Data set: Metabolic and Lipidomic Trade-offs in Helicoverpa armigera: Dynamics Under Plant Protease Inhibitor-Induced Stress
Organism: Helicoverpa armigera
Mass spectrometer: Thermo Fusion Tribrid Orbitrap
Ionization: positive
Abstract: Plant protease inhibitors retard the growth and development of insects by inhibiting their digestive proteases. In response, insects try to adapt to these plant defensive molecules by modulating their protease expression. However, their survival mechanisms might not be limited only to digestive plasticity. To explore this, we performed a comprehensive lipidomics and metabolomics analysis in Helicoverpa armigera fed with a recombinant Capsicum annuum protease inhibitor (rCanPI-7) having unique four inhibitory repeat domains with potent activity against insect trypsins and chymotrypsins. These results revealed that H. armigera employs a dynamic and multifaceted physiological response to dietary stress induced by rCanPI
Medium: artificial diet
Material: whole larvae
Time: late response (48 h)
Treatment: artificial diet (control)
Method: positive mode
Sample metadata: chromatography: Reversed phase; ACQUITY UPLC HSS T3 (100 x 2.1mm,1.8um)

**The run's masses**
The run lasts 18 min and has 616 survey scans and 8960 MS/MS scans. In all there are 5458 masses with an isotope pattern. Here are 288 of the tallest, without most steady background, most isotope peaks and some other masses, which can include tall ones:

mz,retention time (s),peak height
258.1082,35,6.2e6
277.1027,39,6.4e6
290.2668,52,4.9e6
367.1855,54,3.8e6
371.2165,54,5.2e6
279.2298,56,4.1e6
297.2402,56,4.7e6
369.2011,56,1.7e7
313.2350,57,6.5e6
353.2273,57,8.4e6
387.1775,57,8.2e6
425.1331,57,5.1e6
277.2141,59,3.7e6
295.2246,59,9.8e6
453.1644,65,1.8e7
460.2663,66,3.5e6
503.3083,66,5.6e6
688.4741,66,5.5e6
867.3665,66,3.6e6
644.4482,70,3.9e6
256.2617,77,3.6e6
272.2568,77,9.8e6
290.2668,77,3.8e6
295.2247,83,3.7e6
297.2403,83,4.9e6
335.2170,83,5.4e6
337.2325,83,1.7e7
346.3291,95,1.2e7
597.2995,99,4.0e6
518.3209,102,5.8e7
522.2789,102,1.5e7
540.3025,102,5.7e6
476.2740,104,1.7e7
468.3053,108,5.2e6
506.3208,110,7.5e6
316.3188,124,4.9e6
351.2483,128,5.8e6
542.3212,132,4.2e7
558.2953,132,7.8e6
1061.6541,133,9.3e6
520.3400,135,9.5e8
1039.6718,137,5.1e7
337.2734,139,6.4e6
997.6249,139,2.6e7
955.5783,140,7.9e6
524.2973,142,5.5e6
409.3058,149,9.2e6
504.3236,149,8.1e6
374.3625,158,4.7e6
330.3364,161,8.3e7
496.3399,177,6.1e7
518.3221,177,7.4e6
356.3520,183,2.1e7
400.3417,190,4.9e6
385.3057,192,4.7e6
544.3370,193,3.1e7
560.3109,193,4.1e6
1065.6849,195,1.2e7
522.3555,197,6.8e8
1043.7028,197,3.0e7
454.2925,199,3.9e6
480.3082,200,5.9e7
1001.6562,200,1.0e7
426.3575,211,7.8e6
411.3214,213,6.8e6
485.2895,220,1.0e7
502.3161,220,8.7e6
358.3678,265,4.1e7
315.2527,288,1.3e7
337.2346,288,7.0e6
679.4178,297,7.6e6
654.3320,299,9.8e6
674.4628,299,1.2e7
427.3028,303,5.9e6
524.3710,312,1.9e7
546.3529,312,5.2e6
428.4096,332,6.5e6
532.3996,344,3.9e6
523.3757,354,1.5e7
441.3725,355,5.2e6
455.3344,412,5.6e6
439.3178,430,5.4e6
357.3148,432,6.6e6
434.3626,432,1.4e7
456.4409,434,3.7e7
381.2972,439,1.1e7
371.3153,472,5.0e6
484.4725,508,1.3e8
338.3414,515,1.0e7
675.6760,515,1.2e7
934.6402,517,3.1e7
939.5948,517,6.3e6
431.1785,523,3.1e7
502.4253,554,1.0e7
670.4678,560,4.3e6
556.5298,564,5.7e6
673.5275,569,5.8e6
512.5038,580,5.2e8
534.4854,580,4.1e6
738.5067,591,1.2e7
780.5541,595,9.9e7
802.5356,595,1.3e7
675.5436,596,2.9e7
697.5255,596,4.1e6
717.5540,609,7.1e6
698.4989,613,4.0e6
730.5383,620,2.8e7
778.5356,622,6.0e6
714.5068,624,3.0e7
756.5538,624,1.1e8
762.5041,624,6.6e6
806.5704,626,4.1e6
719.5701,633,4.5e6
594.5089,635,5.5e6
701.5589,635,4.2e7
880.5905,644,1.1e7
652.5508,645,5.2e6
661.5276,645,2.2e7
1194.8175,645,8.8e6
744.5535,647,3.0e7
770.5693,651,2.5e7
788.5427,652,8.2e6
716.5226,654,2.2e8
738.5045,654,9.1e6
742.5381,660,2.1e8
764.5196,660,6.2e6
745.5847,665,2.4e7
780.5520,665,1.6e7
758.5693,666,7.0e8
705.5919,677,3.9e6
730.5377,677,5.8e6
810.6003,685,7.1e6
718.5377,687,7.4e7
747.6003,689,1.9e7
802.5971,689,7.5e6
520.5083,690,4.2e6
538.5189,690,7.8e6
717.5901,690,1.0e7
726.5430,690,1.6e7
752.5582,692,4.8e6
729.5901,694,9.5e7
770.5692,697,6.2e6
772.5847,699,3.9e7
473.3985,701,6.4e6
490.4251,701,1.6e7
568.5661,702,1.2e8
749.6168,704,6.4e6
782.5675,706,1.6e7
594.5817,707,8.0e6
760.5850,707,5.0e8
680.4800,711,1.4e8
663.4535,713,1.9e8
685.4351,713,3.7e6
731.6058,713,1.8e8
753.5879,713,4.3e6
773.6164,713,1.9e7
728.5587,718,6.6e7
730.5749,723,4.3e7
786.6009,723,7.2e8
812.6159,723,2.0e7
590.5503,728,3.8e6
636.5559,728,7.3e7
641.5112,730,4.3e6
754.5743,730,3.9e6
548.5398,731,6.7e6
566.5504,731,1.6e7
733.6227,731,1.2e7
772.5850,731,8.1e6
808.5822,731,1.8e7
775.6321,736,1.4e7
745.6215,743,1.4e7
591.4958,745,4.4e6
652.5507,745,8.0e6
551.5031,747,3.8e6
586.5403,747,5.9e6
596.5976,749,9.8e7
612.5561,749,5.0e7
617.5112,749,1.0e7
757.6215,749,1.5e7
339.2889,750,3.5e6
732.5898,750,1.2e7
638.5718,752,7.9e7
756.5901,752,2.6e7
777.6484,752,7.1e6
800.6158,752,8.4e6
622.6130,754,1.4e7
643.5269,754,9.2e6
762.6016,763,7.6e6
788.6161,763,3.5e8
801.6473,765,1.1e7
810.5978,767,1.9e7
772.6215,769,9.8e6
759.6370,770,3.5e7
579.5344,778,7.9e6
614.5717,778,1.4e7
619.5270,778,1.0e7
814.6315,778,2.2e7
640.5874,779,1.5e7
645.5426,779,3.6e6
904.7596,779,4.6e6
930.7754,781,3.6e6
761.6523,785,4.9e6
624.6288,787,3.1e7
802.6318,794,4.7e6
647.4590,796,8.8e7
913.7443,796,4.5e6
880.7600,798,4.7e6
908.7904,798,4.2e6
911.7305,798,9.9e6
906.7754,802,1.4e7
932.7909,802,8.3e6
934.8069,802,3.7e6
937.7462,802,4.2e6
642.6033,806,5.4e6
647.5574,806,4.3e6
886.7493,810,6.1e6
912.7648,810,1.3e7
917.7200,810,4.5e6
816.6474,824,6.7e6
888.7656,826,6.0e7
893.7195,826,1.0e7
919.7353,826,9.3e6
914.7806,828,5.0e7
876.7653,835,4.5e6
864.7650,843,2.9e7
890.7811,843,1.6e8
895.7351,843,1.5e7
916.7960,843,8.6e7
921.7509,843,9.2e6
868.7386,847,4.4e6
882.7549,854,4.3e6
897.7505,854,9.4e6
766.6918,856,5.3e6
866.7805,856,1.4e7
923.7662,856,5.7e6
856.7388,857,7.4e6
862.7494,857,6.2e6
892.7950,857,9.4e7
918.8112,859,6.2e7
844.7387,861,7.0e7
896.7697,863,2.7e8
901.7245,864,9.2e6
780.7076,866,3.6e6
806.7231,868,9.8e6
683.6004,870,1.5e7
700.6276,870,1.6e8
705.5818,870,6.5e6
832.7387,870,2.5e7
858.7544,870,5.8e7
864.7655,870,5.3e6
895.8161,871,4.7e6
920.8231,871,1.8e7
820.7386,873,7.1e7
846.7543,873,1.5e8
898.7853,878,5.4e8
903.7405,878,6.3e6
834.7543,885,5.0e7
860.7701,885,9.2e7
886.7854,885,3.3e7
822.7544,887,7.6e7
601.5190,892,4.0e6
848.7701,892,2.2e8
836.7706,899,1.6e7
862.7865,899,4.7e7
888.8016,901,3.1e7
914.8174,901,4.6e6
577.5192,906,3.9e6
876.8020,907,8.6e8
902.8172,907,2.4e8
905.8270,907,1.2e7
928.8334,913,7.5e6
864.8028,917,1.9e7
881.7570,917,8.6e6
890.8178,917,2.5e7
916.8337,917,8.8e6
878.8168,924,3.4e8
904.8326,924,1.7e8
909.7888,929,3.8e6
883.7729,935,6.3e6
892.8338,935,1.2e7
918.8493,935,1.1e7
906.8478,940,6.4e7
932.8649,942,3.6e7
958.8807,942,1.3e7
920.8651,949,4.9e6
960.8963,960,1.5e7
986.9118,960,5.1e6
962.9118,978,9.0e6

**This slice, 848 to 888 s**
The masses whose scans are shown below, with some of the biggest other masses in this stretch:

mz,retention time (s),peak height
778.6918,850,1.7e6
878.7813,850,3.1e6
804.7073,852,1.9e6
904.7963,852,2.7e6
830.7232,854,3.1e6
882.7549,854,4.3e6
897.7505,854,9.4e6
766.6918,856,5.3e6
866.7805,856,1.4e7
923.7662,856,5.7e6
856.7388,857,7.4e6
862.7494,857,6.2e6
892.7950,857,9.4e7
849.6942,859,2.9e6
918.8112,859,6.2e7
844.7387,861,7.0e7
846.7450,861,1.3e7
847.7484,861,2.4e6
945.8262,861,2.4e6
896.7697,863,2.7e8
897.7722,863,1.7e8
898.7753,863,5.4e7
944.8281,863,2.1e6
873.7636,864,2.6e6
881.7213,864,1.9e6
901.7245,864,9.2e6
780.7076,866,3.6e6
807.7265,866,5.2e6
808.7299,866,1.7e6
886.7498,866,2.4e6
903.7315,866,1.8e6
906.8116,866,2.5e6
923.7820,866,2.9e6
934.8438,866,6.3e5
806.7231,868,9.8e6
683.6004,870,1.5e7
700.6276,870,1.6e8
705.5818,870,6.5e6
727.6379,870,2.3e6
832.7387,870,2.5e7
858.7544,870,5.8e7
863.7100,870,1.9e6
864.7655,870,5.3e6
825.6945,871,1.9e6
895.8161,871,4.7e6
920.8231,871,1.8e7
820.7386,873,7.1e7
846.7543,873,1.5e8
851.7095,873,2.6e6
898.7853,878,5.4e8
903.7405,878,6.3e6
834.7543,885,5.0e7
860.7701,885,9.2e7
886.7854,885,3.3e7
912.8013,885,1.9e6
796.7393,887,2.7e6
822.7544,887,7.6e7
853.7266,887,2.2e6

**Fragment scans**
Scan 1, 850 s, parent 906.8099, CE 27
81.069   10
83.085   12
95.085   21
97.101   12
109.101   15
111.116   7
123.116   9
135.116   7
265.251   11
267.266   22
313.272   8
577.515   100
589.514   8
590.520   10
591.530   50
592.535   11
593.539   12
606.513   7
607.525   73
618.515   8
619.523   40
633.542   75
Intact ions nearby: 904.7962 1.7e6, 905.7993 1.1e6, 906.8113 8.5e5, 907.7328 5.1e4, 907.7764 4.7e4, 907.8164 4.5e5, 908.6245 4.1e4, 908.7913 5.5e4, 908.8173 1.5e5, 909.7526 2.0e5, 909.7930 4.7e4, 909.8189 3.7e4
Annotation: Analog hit: TG 51:2 | [M+NH4]+ | delta +44.0262 | +C2H4O. Likely C56H104O7, observed as [M+NH4]+. The scaffold is a hypothesis.
Peak formulas, by exact mass:
- 95.085 C7H11+
- 97.101 C7H13+
- 109.101 C8H13+
- 111.116 C8H15+
- 123.116 C9H15+
- 135.116 C10H15+
- 265.251 C18H33O+
- 313.272 C19H37O3+
- 577.515 C37H69O4+
- 591.530 C38H71O4+
- 607.525 C38H71O5+
- 619.523 C39H71O5+
- 633.542 C40H73O5+

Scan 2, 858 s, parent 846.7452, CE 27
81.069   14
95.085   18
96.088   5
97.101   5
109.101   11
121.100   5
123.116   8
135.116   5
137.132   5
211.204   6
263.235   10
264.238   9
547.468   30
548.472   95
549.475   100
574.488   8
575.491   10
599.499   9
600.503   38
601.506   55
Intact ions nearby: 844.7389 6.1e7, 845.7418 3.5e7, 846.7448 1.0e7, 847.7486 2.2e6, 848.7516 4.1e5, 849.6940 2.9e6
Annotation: The ion is C53H98NO6+. The selected precursor is its M+2 isotope peak.

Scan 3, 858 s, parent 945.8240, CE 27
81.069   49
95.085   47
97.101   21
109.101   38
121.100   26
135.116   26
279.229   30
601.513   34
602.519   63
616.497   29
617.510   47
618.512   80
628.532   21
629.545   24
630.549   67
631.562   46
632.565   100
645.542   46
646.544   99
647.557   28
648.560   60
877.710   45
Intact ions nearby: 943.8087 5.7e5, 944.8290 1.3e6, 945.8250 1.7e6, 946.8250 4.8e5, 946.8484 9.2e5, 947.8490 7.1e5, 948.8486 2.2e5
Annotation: Ion formula probably C58H109N2O7+. Another ion of the same compound would help confirm this. Estimated probability 0.90.
Peak formulas, by exact mass:
- 81.069 C6H9+
- 95.085 C7H11+
- 97.101 C7H13+
- 109.101 C8H13+
- 121.100 C9H13+
- 135.116 C10H15+
- 279.229 C18H31O2+
- 617.510 C39H69O5+
- 631.562 C41H75O4+
- 645.542 C41H73O5+
- 647.557 C41H75O5+

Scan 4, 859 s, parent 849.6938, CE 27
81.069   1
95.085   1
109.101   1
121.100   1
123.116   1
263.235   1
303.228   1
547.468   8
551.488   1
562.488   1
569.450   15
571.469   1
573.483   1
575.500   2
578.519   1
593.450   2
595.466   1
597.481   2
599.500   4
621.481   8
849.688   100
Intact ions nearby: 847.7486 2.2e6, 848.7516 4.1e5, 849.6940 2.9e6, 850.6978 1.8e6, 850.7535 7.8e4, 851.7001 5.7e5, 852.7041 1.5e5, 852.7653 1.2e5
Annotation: Ion formula probably C53H94NaO6+.
Peak formulas, by exact mass:
- 81.069 C6H9+
- 95.085 C7H11+
- 109.101 C8H13+
- 121.100 C9H13+
- 123.116 C9H15+
- 263.235 C18H31O+
- 303.228 C18H32NaO2+
- 569.450 C35H62NaO4+
- 593.450 C37H62NaO4+
- 597.481 C37H66NaO4+
- 621.481 C39H66NaO4+
- 849.688 precursor

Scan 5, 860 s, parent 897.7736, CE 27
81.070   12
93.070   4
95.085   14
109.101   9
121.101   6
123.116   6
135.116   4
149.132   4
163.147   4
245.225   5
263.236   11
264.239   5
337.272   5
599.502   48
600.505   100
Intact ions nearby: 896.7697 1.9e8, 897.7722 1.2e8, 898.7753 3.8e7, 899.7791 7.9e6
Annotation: The ion is C57H102NO6+. The selected precursor is its M+1 isotope peak.

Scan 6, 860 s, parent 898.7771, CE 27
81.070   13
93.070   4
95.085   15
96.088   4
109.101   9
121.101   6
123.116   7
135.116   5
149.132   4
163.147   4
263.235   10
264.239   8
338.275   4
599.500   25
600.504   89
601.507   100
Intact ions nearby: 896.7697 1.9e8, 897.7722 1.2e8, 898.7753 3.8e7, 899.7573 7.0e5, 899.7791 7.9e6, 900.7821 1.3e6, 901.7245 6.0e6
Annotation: The ion is C57H102NO6+. The selected precursor is its M+2 isotope peak.

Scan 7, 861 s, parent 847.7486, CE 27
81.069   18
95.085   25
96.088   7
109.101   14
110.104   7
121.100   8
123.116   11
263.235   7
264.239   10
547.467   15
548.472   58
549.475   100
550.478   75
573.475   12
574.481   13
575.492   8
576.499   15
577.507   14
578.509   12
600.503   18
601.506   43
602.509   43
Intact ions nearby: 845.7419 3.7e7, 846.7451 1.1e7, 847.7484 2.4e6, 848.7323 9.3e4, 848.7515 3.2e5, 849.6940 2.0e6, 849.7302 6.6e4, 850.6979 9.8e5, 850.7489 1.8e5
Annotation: The ion is C52H99N2O6+. Another ion of the same compound would help confirm this. Estimated probability 0.97.
Peak formulas, by exact mass:
- 81.069 C6H9+
- 95.085 C7H11+
- 109.101 C8H13+
- 121.100 C9H13+
- 123.116 C9H15+
- 263.235 C18H31O+
- 550.478 C34H64NO4+
- 574.481 C36H64NO4+
- 578.509 C36H68NO4+
- 602.509 C38H68NO4+

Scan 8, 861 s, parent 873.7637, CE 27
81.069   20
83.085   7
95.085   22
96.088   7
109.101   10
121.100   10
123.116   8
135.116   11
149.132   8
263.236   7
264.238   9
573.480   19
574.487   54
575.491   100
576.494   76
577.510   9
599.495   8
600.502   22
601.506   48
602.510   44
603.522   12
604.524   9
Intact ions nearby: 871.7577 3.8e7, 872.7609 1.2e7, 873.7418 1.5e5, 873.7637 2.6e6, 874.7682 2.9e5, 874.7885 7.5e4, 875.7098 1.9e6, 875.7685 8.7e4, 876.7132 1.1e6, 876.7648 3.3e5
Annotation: The ion is C54H101N2O6+. Another ion of the same compound would help confirm this. Estimated probability 0.97.
Peak formulas, by exact mass:
- 81.069 C6H9+
- 83.085 C6H11+
- 95.085 C7H11+
- 109.101 C8H13+
- 121.100 C9H13+
- 123.116 C9H15+
- 135.116 C10H15+
- 149.132 C11H17+
- 263.236 C18H31O+
- 573.480 C32H65N2O6+
- 576.494 C36H66NO4+
- 577.510 C32H69N2O6+
- 599.495 C34H67N2O6+
- 602.510 C38H68NO4+
- 604.524 C38H70NO4+

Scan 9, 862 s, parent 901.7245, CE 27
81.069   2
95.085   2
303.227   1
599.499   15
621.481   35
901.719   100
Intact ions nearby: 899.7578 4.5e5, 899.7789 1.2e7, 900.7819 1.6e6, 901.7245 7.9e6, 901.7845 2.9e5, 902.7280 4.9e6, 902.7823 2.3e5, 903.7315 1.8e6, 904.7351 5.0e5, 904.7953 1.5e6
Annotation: Ion formula probably C57H98NaO6+.
Peak formulas, by exact mass:
- 81.069 C6H9+
- 95.085 C7H11+
- 303.227 C18H32NaO2+
- 621.481 C39H66NaO4+
- 901.719 precursor

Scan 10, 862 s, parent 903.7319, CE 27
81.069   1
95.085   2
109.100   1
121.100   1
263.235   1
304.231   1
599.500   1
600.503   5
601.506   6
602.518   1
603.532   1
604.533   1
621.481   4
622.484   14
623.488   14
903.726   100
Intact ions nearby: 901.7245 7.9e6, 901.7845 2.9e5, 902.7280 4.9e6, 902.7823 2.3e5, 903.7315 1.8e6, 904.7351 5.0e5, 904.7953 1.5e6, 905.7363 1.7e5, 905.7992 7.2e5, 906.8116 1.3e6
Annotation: Ion formula probably C57H98NaO6+. The selected precursor is its M+2 isotope peak.

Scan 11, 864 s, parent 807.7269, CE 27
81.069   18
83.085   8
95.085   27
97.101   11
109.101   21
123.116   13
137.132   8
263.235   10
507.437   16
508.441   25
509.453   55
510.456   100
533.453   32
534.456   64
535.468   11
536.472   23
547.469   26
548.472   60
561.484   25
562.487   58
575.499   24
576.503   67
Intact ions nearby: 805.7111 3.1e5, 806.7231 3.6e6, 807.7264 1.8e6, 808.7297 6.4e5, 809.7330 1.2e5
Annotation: The ion is C50H96NO6+. The selected precursor is its M+1 isotope peak.

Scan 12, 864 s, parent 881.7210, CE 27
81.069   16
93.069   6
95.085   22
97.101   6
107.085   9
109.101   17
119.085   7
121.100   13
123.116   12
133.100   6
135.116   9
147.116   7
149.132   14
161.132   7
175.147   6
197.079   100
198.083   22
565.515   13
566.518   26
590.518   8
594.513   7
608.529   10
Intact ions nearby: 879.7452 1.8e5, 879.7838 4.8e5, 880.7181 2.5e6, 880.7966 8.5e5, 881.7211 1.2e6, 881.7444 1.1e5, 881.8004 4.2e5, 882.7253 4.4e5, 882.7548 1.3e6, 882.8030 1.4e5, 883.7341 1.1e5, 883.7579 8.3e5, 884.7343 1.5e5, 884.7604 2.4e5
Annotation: Small ions: 161.132 C12H17+, 149.132 C11H17+, 147.116 C11H15+, 135.116 C10H15+, 133.100 C10H13+, 123.116 C9H15+, 121.100 C9H13+, 119.085 C9H11+, 109.101 C8H13+, 107.085 C8H11+, 97.101 C7H13+, 95.085 C7H11+, 93.069 C7H9+, 81.069 C6H9+. No formula scored well. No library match.

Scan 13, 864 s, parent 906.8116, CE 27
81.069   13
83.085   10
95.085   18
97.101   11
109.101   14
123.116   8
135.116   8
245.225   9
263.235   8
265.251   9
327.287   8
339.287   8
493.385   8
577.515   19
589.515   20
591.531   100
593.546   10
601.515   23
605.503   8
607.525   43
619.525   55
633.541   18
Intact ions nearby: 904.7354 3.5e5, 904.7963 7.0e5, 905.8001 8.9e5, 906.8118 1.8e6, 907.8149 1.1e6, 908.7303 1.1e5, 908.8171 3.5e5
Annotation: Ion formula probably C56H108NO7+.
Peak formulas, by exact mass:
- 81.069 C6H9+
- 83.085 C6H11+
- 95.085 C7H11+
- 97.101 C7H13+
- 109.101 C8H13+
- 123.116 C9H15+
- 135.116 C10H15+
- 245.225 C18H29+
- 263.235 C18H31O+
- 265.251 C18H33O+
- 327.287 C20H39O3+
- 339.287 C21H39O3+
- 493.385 C30H53O5+
- 577.515 C37H69O4+
- 589.515 C38H69O4+
- 591.531 C38H71O4+
- 593.546 C38H73O4+
- 607.525 C38H71O5+
- 619.525 C39H71O5+
- 633.541 C40H73O5+

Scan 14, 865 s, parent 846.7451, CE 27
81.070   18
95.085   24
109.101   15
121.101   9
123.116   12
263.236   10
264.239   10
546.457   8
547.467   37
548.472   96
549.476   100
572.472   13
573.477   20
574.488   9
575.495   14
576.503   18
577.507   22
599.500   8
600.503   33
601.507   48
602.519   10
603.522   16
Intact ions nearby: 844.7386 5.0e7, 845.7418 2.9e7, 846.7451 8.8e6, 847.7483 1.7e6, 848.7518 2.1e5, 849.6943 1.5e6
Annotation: The ion is C53H98NO6+. The selected precursor is its M+2 isotope peak.

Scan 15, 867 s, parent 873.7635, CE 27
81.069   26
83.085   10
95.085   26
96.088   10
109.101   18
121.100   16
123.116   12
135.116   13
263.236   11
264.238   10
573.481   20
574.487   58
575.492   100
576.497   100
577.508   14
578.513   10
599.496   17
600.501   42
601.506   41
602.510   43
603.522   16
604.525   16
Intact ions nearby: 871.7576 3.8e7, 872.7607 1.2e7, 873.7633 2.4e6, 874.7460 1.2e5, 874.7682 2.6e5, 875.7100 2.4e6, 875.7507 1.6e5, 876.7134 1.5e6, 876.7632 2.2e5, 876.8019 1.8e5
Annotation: The ion is C54H101N2O6+. Another ion of the same compound would help confirm this. Estimated probability 0.97.
Peak formulas, by exact mass:
- 81.069 C6H9+
- 83.085 C6H11+
- 95.085 C7H11+
- 109.101 C8H13+
- 121.100 C9H13+
- 123.116 C9H15+
- 135.116 C10H15+
- 263.236 C18H31O+
- 573.481 C32H65N2O6+
- 576.497 C36H66NO4+
- 578.513 C36H68NO4+
- 599.496 C34H67N2O6+
- 602.510 C38H68NO4+
- 604.525 C38H70NO4+

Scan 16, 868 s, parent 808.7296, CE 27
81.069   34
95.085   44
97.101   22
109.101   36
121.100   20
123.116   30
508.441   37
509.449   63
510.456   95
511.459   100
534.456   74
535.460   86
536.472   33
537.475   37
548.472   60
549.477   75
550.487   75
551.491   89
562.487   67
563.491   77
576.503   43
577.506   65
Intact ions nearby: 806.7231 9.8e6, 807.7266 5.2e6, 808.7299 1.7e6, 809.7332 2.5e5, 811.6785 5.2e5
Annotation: Ion formula probably C50H96NO6+. The selected precursor is its M+2 isotope peak.

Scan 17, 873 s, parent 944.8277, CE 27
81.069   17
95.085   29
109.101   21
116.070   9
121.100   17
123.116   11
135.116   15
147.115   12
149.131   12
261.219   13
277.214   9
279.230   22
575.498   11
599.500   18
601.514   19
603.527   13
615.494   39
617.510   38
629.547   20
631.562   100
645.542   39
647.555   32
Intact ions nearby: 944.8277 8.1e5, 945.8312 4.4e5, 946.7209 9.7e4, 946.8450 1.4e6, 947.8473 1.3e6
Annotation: The ion is C59H110NO7+. Estimated probability 0.95. Likely class: Glycerolipids.
Peak formulas, by exact mass:
- 81.069 C6H9+
- 95.085 C7H11+
- 109.101 C8H13+
- 121.100 C9H13+
- 123.116 C9H15+
- 135.116 C10H15+
- 147.115 C11H15+
- 149.131 C11H17+
- 261.219 C18H29O+
- 277.214 C18H29O2+
- 279.230 C18H31O2+
- 575.498 C37H67O4+
- 599.500 C39H67O4+
- 601.514 C39H69O4+
- 615.494 C39H67O5+
- 617.510 C39H69O5+
- 629.547 C41H73O4+
- 631.562 C41H75O4+
- 645.542 C41H73O5+
- 647.555 C41H75O5+

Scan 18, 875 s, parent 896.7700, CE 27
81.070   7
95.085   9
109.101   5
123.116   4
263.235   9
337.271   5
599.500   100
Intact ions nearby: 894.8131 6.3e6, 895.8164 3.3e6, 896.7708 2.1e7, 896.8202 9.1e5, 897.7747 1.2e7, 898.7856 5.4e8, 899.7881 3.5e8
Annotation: Level 3: TG 54:6 | C57H98O6 | [M+NH4]+. Sum composition; the individual chains are not resolved.
Peak formulas, by exact mass:
- 81.070 C6H9+
- 95.085 C7H11+
- 109.101 C8H13+
- 123.116 C9H15+
- 263.235 C18H31O+
- 337.271 C21H37O3+
- 599.500 C39H67O4+

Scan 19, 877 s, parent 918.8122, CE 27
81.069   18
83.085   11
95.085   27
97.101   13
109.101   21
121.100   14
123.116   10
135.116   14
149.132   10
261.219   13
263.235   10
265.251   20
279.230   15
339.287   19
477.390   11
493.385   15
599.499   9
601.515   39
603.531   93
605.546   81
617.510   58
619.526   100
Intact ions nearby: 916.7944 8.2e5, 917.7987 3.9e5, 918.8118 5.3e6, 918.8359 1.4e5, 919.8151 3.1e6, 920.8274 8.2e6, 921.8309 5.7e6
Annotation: Ion C57H108NO7+, likely [M+NH4]+ of C57H104O7; structure open. Estimated probability 0.97. Likely class: Glycerolipids.
Peak formulas, by exact mass:
- 81.069 C6H9+
- 83.085 C6H11+
- 95.085 C7H11+
- 97.101 C7H13+
- 109.101 C8H13+
- 121.100 C9H13+
- 123.116 C9H15+
- 135.116 C10H15+
- 149.132 C11H17+
- 261.219 C18H29O+
- 263.235 C18H31O+
- 265.251 C18H33O+
- 279.230 C18H31O2+
- 339.287 C21H39O3+
- 477.390 C30H53O4+
- 493.385 C30H53O5+
- 601.515 C39H69O4+
- 603.531 C39H71O4+
- 605.546 C39H73O4+
- 617.510 C39H69O5+
- 619.526 C39H71O5+

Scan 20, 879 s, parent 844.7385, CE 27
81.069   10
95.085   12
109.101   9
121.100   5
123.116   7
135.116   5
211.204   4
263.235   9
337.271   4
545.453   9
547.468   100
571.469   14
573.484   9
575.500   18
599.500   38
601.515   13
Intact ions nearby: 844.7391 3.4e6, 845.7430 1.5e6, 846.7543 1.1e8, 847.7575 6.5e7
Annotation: Lipid: TG 50:4 (C53H94O6, [M+NH4]+).
Peak formulas, by exact mass:
- 81.069 C6H9+
- 95.085 C7H11+
- 109.101 C8H13+
- 121.100 C9H13+
- 123.116 C9H15+
- 135.116 C10H15+
- 211.204 C14H27O+
- 263.235 C18H31O+
- 337.271 C21H37O3+
- 545.453 C35H61O4+
- 547.468 C35H63O4+
- 571.469 C37H63O4+
- 573.484 C37H65O4+
- 575.500 C37H67O4+
- 599.500 C39H67O4+
- 601.515 C39H69O4+

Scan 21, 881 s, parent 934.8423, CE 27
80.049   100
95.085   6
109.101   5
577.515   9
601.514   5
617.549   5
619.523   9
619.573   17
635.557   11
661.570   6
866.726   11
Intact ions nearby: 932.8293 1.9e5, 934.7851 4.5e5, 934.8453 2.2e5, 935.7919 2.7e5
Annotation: Ion formula probably C58H112NO7+. Another ion of the same compound would help confirm this. Estimated probability 0.67. The spectrum may be mixed.
Peak formulas, by exact mass:
- 80.049 C5H6N+
- 95.085 C7H11+
- 109.101 C8H13+
- 577.515 C37H69O4+
- 617.549 C40H73O4+
- 635.557 C40H75O5+
- 661.570 C42H77O5+

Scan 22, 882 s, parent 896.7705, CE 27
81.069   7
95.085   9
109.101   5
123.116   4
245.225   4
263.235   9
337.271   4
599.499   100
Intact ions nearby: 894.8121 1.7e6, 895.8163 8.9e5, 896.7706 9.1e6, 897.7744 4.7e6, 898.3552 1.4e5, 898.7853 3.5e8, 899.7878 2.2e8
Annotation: [M+NH4]+ of TG 54:6, C57H98O6 (rule-based lipid annotation).
Peak formulas, by exact mass:
- 81.069 C6H9+
- 95.085 C7H11+
- 109.101 C8H13+
- 123.116 C9H15+
- 245.225 C18H29+
- 263.235 C18H31O+
- 337.271 C21H37O3+
- 599.499 C39H67O4+

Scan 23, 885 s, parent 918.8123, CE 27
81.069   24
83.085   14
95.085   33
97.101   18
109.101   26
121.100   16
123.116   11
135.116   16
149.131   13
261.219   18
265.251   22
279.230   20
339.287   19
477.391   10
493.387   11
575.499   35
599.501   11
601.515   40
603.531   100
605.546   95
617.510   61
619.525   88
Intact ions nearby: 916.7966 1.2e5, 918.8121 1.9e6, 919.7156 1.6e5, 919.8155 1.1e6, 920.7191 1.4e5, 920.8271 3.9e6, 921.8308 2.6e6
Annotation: Ion C57H108NO7+, likely [M+NH4]+ of C57H104O7; structure open. Estimated probability 0.97.
Peak formulas, by exact mass:
- 81.069 C6H9+
- 83.085 C6H11+
- 95.085 C7H11+
- 97.101 C7H13+
- 109.101 C8H13+
- 121.100 C9H13+
- 123.116 C9H15+
- 135.116 C10H15+
- 149.131 C11H17+
- 261.219 C18H29O+
- 265.251 C18H33O+
- 279.230 C18H31O2+
- 339.287 C21H39O3+
- 477.391 C30H53O4+
- 493.387 C30H53O5+
- 575.499 C37H67O4+
- 601.515 C39H69O4+
- 603.531 C39H71O4+
- 605.546 C39H73O4+
- 617.510 C39H69O5+
- 619.525 C39H71O5+

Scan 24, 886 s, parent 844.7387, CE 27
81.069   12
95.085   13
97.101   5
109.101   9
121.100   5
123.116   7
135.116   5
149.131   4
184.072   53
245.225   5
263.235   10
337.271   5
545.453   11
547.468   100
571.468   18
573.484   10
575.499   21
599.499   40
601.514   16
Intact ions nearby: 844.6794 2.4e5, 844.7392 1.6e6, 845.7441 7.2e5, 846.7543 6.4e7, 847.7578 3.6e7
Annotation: Lipid: TG 50:4 (C53H94O6, [M+NH4]+).
Peak formulas, by exact mass:
- 81.069 C6H9+
- 95.085 C7H11+
- 97.101 C7H13+
- 109.101 C8H13+
- 121.100 C9H13+
- 123.116 C9H15+
- 135.116 C10H15+
- 149.131 C11H17+
- 245.225 C18H29+
- 263.235 C18H31O+
- 337.271 C21H37O3+
- 545.453 C35H61O4+
- 547.468 C35H63O4+
- 571.468 C37H63O4+
- 573.484 C37H65O4+
- 575.499 C37H67O4+
- 599.499 C39H67O4+
- 601.514 C39H69O4+

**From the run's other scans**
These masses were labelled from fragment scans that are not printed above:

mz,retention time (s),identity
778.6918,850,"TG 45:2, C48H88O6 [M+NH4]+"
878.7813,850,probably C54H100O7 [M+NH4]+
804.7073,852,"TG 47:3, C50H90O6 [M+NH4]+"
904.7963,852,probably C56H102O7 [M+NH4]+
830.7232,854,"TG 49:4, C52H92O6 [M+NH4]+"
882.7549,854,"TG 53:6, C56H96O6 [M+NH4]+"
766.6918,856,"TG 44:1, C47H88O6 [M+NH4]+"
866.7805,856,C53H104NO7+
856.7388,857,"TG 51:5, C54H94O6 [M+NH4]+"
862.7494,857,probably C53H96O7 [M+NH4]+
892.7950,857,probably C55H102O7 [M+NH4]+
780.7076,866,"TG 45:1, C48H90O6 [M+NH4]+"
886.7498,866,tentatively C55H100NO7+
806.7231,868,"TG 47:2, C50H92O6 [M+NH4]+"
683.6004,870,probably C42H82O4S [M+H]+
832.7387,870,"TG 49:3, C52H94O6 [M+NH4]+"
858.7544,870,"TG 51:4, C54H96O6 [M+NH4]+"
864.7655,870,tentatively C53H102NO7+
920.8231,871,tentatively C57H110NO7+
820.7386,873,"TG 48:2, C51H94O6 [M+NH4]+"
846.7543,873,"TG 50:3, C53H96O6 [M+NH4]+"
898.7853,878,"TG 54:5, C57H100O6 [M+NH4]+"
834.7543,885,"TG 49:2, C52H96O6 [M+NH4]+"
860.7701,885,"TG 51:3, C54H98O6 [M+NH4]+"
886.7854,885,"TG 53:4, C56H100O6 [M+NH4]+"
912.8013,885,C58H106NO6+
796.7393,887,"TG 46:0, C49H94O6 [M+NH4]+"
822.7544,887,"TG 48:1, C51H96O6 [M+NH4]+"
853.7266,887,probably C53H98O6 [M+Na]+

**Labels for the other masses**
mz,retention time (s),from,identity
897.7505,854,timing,probably [M+Na]+ of the molecule that gives 892.7950 (C55H102O7)
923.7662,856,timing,probably [M+Na]+ of the molecule that gives 918.8112 (C57H104O7)
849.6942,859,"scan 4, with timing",probably [M+Na]+ of the molecule that gives 844.7387 (TG 50:4)
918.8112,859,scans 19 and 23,probably C57H104O7 [M+NH4]+
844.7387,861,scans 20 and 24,"TG 50:4, C53H94O6 [M+NH4]+"
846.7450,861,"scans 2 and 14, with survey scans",probably an isotope peak of 844.7387
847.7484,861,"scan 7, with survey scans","probably an isotope peak of 844.7387, and not the ion that its scan alone suggests"
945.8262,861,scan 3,tentatively C58H109N2O7+
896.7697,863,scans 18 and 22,"TG 54:6, C57H98O6 [M+NH4]+"
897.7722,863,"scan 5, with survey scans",probably an isotope peak of 896.7697
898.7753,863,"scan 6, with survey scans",probably an isotope peak of 896.7697
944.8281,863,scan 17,C59H110NO7+
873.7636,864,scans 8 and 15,probably C54H101N2O6+
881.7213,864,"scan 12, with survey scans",probably an isotope peak of 880.7179
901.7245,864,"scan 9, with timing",probably [M+Na]+ of the molecule that gives 896.7697 (TG 54:6)
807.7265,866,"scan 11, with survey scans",probably an isotope peak of 806.7231
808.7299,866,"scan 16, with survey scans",probably an isotope peak of 806.7231
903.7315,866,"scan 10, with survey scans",probably an isotope peak of 901.7245
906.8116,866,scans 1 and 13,probably C56H104O7 [M+NH4]+
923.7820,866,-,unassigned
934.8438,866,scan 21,tentatively C58H112NO7+ (the spectrum may be mixed)
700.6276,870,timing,probably [M+NH4]+ of the molecule that gives 683.6004 (C42H82O4S)
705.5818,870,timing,probably [M+Na]+ of the molecule that gives 683.6004 (C42H82O4S)
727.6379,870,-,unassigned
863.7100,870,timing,probably [M+Na]+ of the molecule that gives 858.7544 (TG 51:4)
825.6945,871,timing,probably [M+Na]+ of the molecule that gives 820.7386 (TG 48:2)
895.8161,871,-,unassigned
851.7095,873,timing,probably [M+Na]+ of the molecule that gives 846.7543 (TG 50:3)
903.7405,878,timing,probably [M+Na]+ of the molecule that gives 898.7853 (TG 54:5)

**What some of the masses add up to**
- At 857 s, 2 masses probably come from one molecule, C55H102O7: 892.7950 [M+NH4]+ and 897.7505 [M+Na]+.
- At 859 s, 2 masses probably come from one molecule, C57H104O7: 918.8112 [M+NH4]+ and 923.7662 [M+Na]+.
- At 861 s, 2 masses probably come from one molecule, TG 50:4 (C53H94O6): 844.7387 [M+NH4]+ and 849.6942 [M+Na]+.
- At 863 s, 2 masses probably come from one molecule, TG 54:6 (C57H98O6): 896.7697 [M+NH4]+ and 901.7245 [M+Na]+.
- At 870 s, 2 masses probably come from one molecule, TG 51:4 (C54H96O6): 858.7544 [M+NH4]+ and 863.7100 [M+Na]+.
- At 870 s, 3 masses probably come from one molecule, C42H82O4S: 683.6004 [M+H]+, 705.5818 [M+Na]+ and 700.6276 [M+NH4]+.
- At 873 s, 2 masses probably come from one molecule, TG 50:3 (C53H96O6): 846.7543 [M+NH4]+ and 851.7095 [M+Na]+.
- At 873 s, 2 masses probably come from one molecule, TG 48:2 (C51H94O6): 820.7386 [M+NH4]+ and 825.6945 [M+Na]+.
- At 878 s, 2 masses probably come from one molecule, TG 54:5 (C57H100O6): 898.7853 [M+NH4]+ and 903.7405 [M+Na]+.